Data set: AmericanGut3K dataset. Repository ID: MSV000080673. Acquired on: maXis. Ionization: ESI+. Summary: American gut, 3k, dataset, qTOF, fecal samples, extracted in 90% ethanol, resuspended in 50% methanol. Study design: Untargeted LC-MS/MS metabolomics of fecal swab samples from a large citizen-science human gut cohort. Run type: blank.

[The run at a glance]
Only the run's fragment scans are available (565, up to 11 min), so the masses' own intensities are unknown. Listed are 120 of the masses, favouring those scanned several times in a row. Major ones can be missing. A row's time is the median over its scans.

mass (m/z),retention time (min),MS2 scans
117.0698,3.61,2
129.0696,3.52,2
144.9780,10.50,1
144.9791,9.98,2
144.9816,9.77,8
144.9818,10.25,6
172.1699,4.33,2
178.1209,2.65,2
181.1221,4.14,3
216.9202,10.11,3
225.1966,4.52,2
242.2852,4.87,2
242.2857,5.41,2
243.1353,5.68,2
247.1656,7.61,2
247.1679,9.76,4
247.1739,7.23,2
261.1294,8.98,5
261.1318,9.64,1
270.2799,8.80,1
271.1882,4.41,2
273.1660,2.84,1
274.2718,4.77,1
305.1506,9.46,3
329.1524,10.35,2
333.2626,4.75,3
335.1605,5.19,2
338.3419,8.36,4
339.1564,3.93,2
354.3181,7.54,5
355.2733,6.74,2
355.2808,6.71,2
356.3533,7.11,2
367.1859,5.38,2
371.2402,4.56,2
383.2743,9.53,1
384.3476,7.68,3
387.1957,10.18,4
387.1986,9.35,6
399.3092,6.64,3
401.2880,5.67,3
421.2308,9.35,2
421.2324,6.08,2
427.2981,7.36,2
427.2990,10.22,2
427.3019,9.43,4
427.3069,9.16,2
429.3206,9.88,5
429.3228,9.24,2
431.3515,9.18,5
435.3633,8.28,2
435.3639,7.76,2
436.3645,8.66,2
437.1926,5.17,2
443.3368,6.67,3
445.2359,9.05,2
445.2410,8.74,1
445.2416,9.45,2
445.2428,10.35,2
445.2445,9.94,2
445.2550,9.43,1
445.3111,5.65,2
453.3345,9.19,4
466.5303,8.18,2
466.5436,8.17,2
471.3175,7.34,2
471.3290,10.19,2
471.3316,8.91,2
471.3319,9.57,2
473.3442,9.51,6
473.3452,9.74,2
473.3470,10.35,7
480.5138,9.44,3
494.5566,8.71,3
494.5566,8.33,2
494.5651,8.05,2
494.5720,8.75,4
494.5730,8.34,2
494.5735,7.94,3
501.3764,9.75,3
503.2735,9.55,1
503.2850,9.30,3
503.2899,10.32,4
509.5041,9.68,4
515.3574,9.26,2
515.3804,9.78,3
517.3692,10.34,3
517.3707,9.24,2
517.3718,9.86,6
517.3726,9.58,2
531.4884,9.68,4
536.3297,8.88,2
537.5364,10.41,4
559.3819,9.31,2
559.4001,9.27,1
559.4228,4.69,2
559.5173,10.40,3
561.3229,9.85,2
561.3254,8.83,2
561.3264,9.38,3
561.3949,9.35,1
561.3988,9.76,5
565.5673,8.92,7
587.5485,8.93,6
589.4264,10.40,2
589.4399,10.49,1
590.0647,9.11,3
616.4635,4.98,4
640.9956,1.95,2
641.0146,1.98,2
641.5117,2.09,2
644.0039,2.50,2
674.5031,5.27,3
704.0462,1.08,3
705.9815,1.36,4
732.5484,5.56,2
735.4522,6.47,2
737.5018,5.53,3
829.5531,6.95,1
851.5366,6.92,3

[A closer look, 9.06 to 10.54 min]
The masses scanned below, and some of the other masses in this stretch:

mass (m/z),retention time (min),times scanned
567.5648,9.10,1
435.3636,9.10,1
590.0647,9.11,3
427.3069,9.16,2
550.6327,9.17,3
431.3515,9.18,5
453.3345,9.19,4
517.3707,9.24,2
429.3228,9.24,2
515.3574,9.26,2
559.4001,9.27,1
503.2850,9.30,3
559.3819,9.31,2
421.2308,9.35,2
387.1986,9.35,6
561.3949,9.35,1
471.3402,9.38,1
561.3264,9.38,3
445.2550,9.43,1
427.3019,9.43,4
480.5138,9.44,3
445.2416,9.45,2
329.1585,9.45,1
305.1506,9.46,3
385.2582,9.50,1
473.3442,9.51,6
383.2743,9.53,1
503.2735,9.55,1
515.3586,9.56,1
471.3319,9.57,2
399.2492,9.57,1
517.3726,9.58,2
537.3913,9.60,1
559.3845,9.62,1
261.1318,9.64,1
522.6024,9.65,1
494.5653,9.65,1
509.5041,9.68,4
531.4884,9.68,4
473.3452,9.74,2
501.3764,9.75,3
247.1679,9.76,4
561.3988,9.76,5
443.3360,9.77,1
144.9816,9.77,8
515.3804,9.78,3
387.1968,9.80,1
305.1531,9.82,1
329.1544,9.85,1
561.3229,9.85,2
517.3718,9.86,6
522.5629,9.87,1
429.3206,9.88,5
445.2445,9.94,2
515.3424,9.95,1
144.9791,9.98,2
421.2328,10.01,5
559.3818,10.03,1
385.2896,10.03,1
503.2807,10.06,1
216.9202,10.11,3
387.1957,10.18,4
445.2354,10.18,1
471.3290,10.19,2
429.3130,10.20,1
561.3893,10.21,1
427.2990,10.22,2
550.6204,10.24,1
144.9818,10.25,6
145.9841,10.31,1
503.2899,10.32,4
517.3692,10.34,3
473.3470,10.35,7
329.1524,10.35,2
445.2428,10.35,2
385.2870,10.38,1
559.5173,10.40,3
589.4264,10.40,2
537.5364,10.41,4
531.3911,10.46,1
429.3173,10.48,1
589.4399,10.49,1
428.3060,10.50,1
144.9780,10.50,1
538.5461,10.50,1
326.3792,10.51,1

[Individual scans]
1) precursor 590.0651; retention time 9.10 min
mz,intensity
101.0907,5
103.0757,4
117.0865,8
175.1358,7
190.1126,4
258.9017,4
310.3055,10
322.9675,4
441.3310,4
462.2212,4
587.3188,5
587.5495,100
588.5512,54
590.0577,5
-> Reads as inorganic or metal-containing ion.

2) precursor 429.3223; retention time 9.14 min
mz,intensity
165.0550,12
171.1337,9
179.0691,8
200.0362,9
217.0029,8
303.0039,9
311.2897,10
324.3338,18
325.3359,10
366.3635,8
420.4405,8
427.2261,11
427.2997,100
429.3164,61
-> Unassigned.

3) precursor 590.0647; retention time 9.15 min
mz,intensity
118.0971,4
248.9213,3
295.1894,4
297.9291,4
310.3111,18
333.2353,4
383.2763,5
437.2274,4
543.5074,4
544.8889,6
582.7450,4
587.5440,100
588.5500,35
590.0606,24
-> Reads as inorganic or metal-containing ion.

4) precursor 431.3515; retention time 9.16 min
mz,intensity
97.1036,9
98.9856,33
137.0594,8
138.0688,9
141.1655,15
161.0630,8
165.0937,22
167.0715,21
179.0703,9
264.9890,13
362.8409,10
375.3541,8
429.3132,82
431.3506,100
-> Ion formula C28H47O3+; adduct and structure open. A better scan would help confirm this. Some main peaks are unassigned, so the spectrum may be mixed.

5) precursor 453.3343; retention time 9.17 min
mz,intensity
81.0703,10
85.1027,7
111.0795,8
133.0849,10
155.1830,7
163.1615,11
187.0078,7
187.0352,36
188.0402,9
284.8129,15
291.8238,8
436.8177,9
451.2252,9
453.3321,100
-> Tentative composition C30H45O3+. A better scan would help confirm this.

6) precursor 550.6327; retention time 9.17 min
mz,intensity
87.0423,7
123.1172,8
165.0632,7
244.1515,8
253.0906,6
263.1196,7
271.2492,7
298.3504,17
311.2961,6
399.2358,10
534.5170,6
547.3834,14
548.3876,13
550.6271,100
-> Fragments with one fitting formula: 123.1172 C9H15+.

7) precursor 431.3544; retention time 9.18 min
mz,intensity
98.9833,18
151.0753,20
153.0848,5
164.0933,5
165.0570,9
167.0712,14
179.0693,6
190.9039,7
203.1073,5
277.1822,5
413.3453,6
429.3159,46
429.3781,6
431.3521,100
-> Tentative composition C28H47O3+. A better scan would help confirm this.

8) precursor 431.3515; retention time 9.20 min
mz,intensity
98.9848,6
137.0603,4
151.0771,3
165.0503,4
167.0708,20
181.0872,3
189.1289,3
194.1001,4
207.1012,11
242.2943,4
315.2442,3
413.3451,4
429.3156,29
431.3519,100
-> Tentative composition C28H47O3+.

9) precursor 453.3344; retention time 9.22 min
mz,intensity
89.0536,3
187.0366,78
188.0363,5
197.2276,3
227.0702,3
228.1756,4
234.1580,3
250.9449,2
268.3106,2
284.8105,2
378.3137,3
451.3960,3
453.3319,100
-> Tentative composition C28H46NaO3+.
Chance of each structure for C28H46O3 [M+Na]+: Cc1c(O)cc2c(c1C=O)OC(C)(CCCC(C)CCCC(C)CCCC(C)C)CC2 (11%); Cc1cc(O)c(C=O)c2c1OC(C)(CCCC(C)CCCC(C)CCCC(C)C)CC2 (10%); CC(=O)c1c(O)ccc2c1OC(C)(CCCC(C)CCCC(C)CCCC(C)C)CC2 (6%); CC(=O)c1cc2c(cc1O)OC(C)(CCCC(C)CCCC(C)CCCC(C)C)CC2 (4%); none of these (69%)
Peaks: 453.3319 C28H46NaO3+ precursor; 187.0366 C9H8NaO3+

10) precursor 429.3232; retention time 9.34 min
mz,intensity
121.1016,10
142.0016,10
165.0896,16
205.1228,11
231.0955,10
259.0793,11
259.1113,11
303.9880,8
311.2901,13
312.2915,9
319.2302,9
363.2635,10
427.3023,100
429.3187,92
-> Fragments with one fitting formula: 121.1016 C9H13+.

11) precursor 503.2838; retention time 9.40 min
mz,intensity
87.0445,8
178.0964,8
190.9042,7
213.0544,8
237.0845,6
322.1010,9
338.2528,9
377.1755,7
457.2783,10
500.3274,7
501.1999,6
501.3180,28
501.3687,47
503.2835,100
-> Neutral losses: CH2O2 to 457.2783. Fragments with one fitting formula: 87.0445 C4H7O2+.

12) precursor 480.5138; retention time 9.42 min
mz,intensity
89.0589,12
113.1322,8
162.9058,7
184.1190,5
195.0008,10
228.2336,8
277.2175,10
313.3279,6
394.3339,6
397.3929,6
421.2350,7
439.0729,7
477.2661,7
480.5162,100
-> Tentative composition C32H66NO+. A better scan would help confirm this.

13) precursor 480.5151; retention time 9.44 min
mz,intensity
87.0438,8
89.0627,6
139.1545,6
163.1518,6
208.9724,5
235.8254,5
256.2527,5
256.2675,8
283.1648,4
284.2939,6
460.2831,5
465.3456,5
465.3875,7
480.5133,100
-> Tentative composition C32H66NO+. A better scan would help confirm this.

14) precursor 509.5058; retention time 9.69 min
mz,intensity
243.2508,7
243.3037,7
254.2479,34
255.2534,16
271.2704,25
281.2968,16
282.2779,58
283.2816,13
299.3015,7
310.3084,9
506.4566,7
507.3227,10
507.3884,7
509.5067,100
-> Tentative composition C32H65N2O2+. A better scan would help confirm this.

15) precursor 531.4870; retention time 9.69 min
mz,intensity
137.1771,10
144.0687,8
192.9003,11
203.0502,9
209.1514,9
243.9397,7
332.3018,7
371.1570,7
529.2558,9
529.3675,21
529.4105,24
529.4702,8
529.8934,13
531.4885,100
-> Tentative composition C32H64N2NaO2+. Another ion of the same compound would help confirm this.

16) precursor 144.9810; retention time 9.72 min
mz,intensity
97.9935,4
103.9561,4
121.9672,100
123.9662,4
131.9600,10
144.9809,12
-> Reads as inorganic or metal-containing ion.

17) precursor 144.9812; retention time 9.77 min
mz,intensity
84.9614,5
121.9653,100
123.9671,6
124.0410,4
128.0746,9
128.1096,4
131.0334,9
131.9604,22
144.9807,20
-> Reads as inorganic or metal-containing ion.

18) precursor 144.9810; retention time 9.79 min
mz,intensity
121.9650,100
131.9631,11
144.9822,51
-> Reads as inorganic or metal-containing ion.

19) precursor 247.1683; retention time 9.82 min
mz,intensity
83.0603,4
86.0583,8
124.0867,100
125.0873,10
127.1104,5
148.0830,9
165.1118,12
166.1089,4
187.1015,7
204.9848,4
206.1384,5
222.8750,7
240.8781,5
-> Tentative composition C12H19N6+.
Peaks: 206.1384 C10H16N5+ loss of C2H3N; 124.0867 C6H10N3+

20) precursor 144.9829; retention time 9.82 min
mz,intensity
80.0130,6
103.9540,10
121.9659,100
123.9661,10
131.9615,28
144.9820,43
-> Tentative composition C5H2N2NaS+. A better scan would help confirm this. Some main peaks are unassigned, so the spectrum may be mixed.

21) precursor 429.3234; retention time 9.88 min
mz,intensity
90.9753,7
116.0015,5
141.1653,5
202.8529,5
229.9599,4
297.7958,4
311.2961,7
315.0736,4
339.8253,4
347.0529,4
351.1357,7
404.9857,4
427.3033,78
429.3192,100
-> Tentative composition C24H45O6+. A better scan would help confirm this.

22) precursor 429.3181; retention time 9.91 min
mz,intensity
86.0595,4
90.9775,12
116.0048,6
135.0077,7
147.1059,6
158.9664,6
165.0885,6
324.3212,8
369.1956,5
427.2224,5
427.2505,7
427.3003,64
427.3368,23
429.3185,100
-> Tentative composition C24H45O6+. A better scan would help confirm this.

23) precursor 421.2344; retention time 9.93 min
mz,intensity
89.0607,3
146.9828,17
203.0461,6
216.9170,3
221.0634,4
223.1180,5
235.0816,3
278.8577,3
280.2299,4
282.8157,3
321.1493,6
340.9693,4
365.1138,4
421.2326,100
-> Tentatively Tri(butoxyethyl)phosphate, CCCCOCCOP(=O)(OCCOCCCC)OCCOCCCC (C18H39O7P, [M+Na]+).

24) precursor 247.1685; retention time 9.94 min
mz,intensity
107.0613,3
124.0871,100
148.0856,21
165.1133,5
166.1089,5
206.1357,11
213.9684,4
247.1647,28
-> Tentative composition C16H23O2+. A better scan would help confirm this.

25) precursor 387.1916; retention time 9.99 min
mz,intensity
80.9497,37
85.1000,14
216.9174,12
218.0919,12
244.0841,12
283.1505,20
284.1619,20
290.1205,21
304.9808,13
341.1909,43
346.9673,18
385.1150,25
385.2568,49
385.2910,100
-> Fragments with one fitting formula: 85.1000 C6H13+.

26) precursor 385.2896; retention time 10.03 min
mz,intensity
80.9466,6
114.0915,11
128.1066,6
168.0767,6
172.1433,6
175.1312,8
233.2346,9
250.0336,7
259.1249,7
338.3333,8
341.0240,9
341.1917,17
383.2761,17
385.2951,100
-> Fragments with one fitting formula: 172.1433 C8H18N3O+, 114.0915 C6H12NO+.

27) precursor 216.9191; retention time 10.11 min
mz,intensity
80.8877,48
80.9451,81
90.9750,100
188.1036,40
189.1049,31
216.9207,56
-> Reads as inorganic or metal-containing ion. A better scan would help confirm this.

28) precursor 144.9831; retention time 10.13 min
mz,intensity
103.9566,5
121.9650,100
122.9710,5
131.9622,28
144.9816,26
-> Tentative composition C5H2N2NaS+. A better scan would help confirm this. Some main peaks are unassigned, so the spectrum may be mixed.

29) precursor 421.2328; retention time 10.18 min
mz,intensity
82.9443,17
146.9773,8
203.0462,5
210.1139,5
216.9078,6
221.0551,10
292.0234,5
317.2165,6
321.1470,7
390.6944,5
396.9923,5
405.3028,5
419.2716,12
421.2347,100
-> Tentative composition C18H39NaO7P+.

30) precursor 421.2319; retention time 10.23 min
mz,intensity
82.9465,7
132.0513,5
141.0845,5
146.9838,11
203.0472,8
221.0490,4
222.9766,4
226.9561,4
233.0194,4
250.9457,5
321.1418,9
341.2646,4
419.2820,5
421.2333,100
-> Tentatively Tri(butoxyethyl)phosphate, CCCCOCCOP(=O)(OCCOCCCC)OCCOCCCC (C18H39O7P, [M+Na]+).

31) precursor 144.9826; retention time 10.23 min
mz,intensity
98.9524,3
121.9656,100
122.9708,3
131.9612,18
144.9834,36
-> Reads as inorganic or metal-containing ion.

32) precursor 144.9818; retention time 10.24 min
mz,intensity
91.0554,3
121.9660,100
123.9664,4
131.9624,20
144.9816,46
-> Reads as inorganic or metal-containing ion.

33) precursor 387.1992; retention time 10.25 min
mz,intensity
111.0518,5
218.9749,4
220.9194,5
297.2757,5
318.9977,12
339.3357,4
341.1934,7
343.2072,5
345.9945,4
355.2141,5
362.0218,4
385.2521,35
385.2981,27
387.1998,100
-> Neutral losses: CO2 to 343.2072, CH2O2 to 341.1934.

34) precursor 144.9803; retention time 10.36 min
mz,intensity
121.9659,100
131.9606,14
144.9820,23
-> Reads as inorganic or metal-containing ion.

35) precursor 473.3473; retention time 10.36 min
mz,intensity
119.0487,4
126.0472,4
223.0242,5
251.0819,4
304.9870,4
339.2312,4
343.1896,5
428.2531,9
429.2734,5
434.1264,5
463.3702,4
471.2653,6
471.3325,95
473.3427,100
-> Tentative composition C26H49O7+.

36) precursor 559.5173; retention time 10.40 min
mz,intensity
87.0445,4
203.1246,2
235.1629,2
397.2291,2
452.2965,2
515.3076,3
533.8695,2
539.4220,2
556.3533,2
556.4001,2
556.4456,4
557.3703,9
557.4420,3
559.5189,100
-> Tentative composition C34H68N2NaO2+. Another ion of the same compound would help confirm this.

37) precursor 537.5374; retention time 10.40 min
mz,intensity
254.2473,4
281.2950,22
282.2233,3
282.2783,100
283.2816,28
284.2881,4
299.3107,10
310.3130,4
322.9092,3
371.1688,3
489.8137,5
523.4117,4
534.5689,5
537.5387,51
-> Tentative formulas, best first: C34H69N2O2+ 0.12.

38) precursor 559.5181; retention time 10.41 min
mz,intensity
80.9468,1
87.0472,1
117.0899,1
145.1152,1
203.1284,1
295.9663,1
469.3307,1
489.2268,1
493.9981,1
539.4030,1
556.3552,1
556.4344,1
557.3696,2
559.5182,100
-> Tentative composition C34H68N2NaO2+. Another ion of the same compound would help confirm this.

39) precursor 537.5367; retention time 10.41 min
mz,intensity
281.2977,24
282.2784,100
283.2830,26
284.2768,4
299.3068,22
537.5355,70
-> Tentatively N-[2-(hexadecanoylamino)ethyl]hexadecanamide, CCCCCCCCCCCCCCCC(=O)NCCNC(=O)CCCCCCCCCCCCCCC or a related isomer (C34H68N2O2, [M+H]+). Likely class: Fatty Acyls. A better scan would help confirm this.
Peaks: 537.5355 C34H69N2O2+ precursor; 299.3068 C18H39N2O+; 282.2784 C18H36NO+

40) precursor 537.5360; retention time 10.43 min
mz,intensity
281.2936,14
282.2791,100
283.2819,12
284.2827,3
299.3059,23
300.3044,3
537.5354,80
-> Tentatively N-[2-(hexadecanoylamino)ethyl]hexadecanamide, CCCCCCCCCCCCCCCC(=O)NCCNC(=O)CCCCCCCCCCCCCCC or a related isomer (C34H68N2O2, [M+H]+). Likely class: Fatty Acyls.
Peaks: 537.5354 C34H69N2O2+ precursor; 299.3059 C18H39N2O+; 282.2791 C18H36NO+; 281.2936 C18H37N2+

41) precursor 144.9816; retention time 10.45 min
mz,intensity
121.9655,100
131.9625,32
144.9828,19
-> Reads as inorganic or metal-containing ion.

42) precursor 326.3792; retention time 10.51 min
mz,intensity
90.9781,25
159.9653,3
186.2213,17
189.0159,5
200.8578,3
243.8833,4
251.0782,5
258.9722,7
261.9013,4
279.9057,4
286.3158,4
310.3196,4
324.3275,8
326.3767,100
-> Tentative composition C22H48N+.

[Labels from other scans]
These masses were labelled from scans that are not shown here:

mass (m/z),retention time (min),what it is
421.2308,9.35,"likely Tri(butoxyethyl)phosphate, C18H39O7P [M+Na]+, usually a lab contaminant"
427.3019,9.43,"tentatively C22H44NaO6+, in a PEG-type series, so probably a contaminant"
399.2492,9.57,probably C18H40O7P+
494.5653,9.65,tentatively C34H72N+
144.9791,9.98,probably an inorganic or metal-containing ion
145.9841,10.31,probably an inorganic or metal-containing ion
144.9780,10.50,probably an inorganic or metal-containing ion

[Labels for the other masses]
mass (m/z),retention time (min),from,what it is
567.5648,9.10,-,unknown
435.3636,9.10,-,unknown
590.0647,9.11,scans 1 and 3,probably an inorganic or metal-containing ion
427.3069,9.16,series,"probably an ethoxylated polymer, one of a series 44.026 Da apart in neutral mass"
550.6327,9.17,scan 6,unknown
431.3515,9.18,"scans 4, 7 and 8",probably C28H47O3+ (the spectrum may be mixed)
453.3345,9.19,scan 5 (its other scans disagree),tentatively C30H45O3+
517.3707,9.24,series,"probably an ethoxylated polymer, one of a series 44.026 Da apart in neutral mass"
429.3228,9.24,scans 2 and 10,unknown
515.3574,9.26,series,"probably an ethoxylated polymer, one of a series 44.026 Da apart in neutral mass"
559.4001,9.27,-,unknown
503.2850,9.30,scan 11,unknown
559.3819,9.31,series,"probably an ethoxylated polymer, one of a series 44.026 Da apart in neutral mass"
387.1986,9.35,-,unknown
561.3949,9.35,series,"probably an ethoxylated polymer, one of a series 44.026 Da apart in neutral mass"
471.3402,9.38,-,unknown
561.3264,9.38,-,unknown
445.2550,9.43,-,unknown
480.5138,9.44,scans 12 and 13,tentatively C32H66NO+
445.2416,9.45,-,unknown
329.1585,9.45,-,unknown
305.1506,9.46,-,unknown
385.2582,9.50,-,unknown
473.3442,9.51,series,"probably an ethoxylated polymer, one of a series 44.026 Da apart in neutral mass"
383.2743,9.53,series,"probably an ethoxylated polymer, one of a series 44.026 Da apart in neutral mass"
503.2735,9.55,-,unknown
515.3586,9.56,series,"probably an ethoxylated polymer, one of a series 44.026 Da apart in neutral mass"
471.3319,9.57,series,"probably an ethoxylated polymer, one of a series 44.026 Da apart in neutral mass"
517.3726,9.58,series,"probably an ethoxylated polymer, one of a series 44.026 Da apart in neutral mass"
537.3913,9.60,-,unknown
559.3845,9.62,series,"probably an ethoxylated polymer, one of a series 44.026 Da apart in neutral mass"
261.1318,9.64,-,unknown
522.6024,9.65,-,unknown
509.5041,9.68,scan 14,tentatively C32H65N2O2+
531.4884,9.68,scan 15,tentatively C32H64N2NaO2+
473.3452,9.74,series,"probably an ethoxylated polymer, one of a series 44.026 Da apart in neutral mass"
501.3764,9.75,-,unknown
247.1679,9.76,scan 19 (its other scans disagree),tentatively C12H19N6+
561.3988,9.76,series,"probably an ethoxylated polymer, one of a series 44.026 Da apart in neutral mass"
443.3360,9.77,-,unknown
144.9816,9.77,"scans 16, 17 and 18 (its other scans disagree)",probably an inorganic or metal-containing ion
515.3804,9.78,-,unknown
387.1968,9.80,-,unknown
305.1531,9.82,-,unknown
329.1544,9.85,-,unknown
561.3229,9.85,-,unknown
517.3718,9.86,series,"probably an ethoxylated polymer, one of a series 44.026 Da apart in neutral mass"
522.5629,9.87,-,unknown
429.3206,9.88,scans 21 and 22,"tentatively C24H45O6+, in a PEG-type series, so probably a contaminant"
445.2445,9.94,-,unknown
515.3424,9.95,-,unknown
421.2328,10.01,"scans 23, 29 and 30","tentatively Tri(butoxyethyl)phosphate, C18H39O7P [M+Na]+, usually a lab contaminant"
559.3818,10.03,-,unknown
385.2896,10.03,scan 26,unknown
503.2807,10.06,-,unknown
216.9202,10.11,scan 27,probably an inorganic or metal-containing ion
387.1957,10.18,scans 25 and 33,unknown
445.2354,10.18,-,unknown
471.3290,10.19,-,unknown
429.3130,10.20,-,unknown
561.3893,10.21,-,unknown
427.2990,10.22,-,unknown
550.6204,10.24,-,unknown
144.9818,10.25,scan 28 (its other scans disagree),tentatively C5H2N2NaS+ (the spectrum may be mixed)
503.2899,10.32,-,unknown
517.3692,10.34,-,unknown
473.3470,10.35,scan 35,tentatively C26H49O7+
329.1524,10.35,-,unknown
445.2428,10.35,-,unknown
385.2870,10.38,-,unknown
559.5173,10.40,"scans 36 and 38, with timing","probably [M+Na]+ of the molecule that gives 537.5364 (tentatively N-[2-(hexadecanoylamino)ethyl]hexadecanamide or an isomer), usually a lab contaminant"
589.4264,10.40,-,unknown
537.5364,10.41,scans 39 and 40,"tentatively N-[2-(hexadecanoylamino)ethyl]hexadecanamide or an isomer, C34H68N2O2 [M+H]+, usually a lab contaminant"
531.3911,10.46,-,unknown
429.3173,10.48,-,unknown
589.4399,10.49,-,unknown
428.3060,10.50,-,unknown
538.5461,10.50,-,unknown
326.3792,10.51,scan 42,tentatively C22H48N+

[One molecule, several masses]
- At 10.41 min, 2 masses probably come from one molecule, tentatively N-[2-(hexadecanoylamino)ethyl]hexadecanamide or an isomer (C34H68N2O2), usually a lab contaminant: 537.5364 [M+H]+ and 559.5173 [M+Na]+.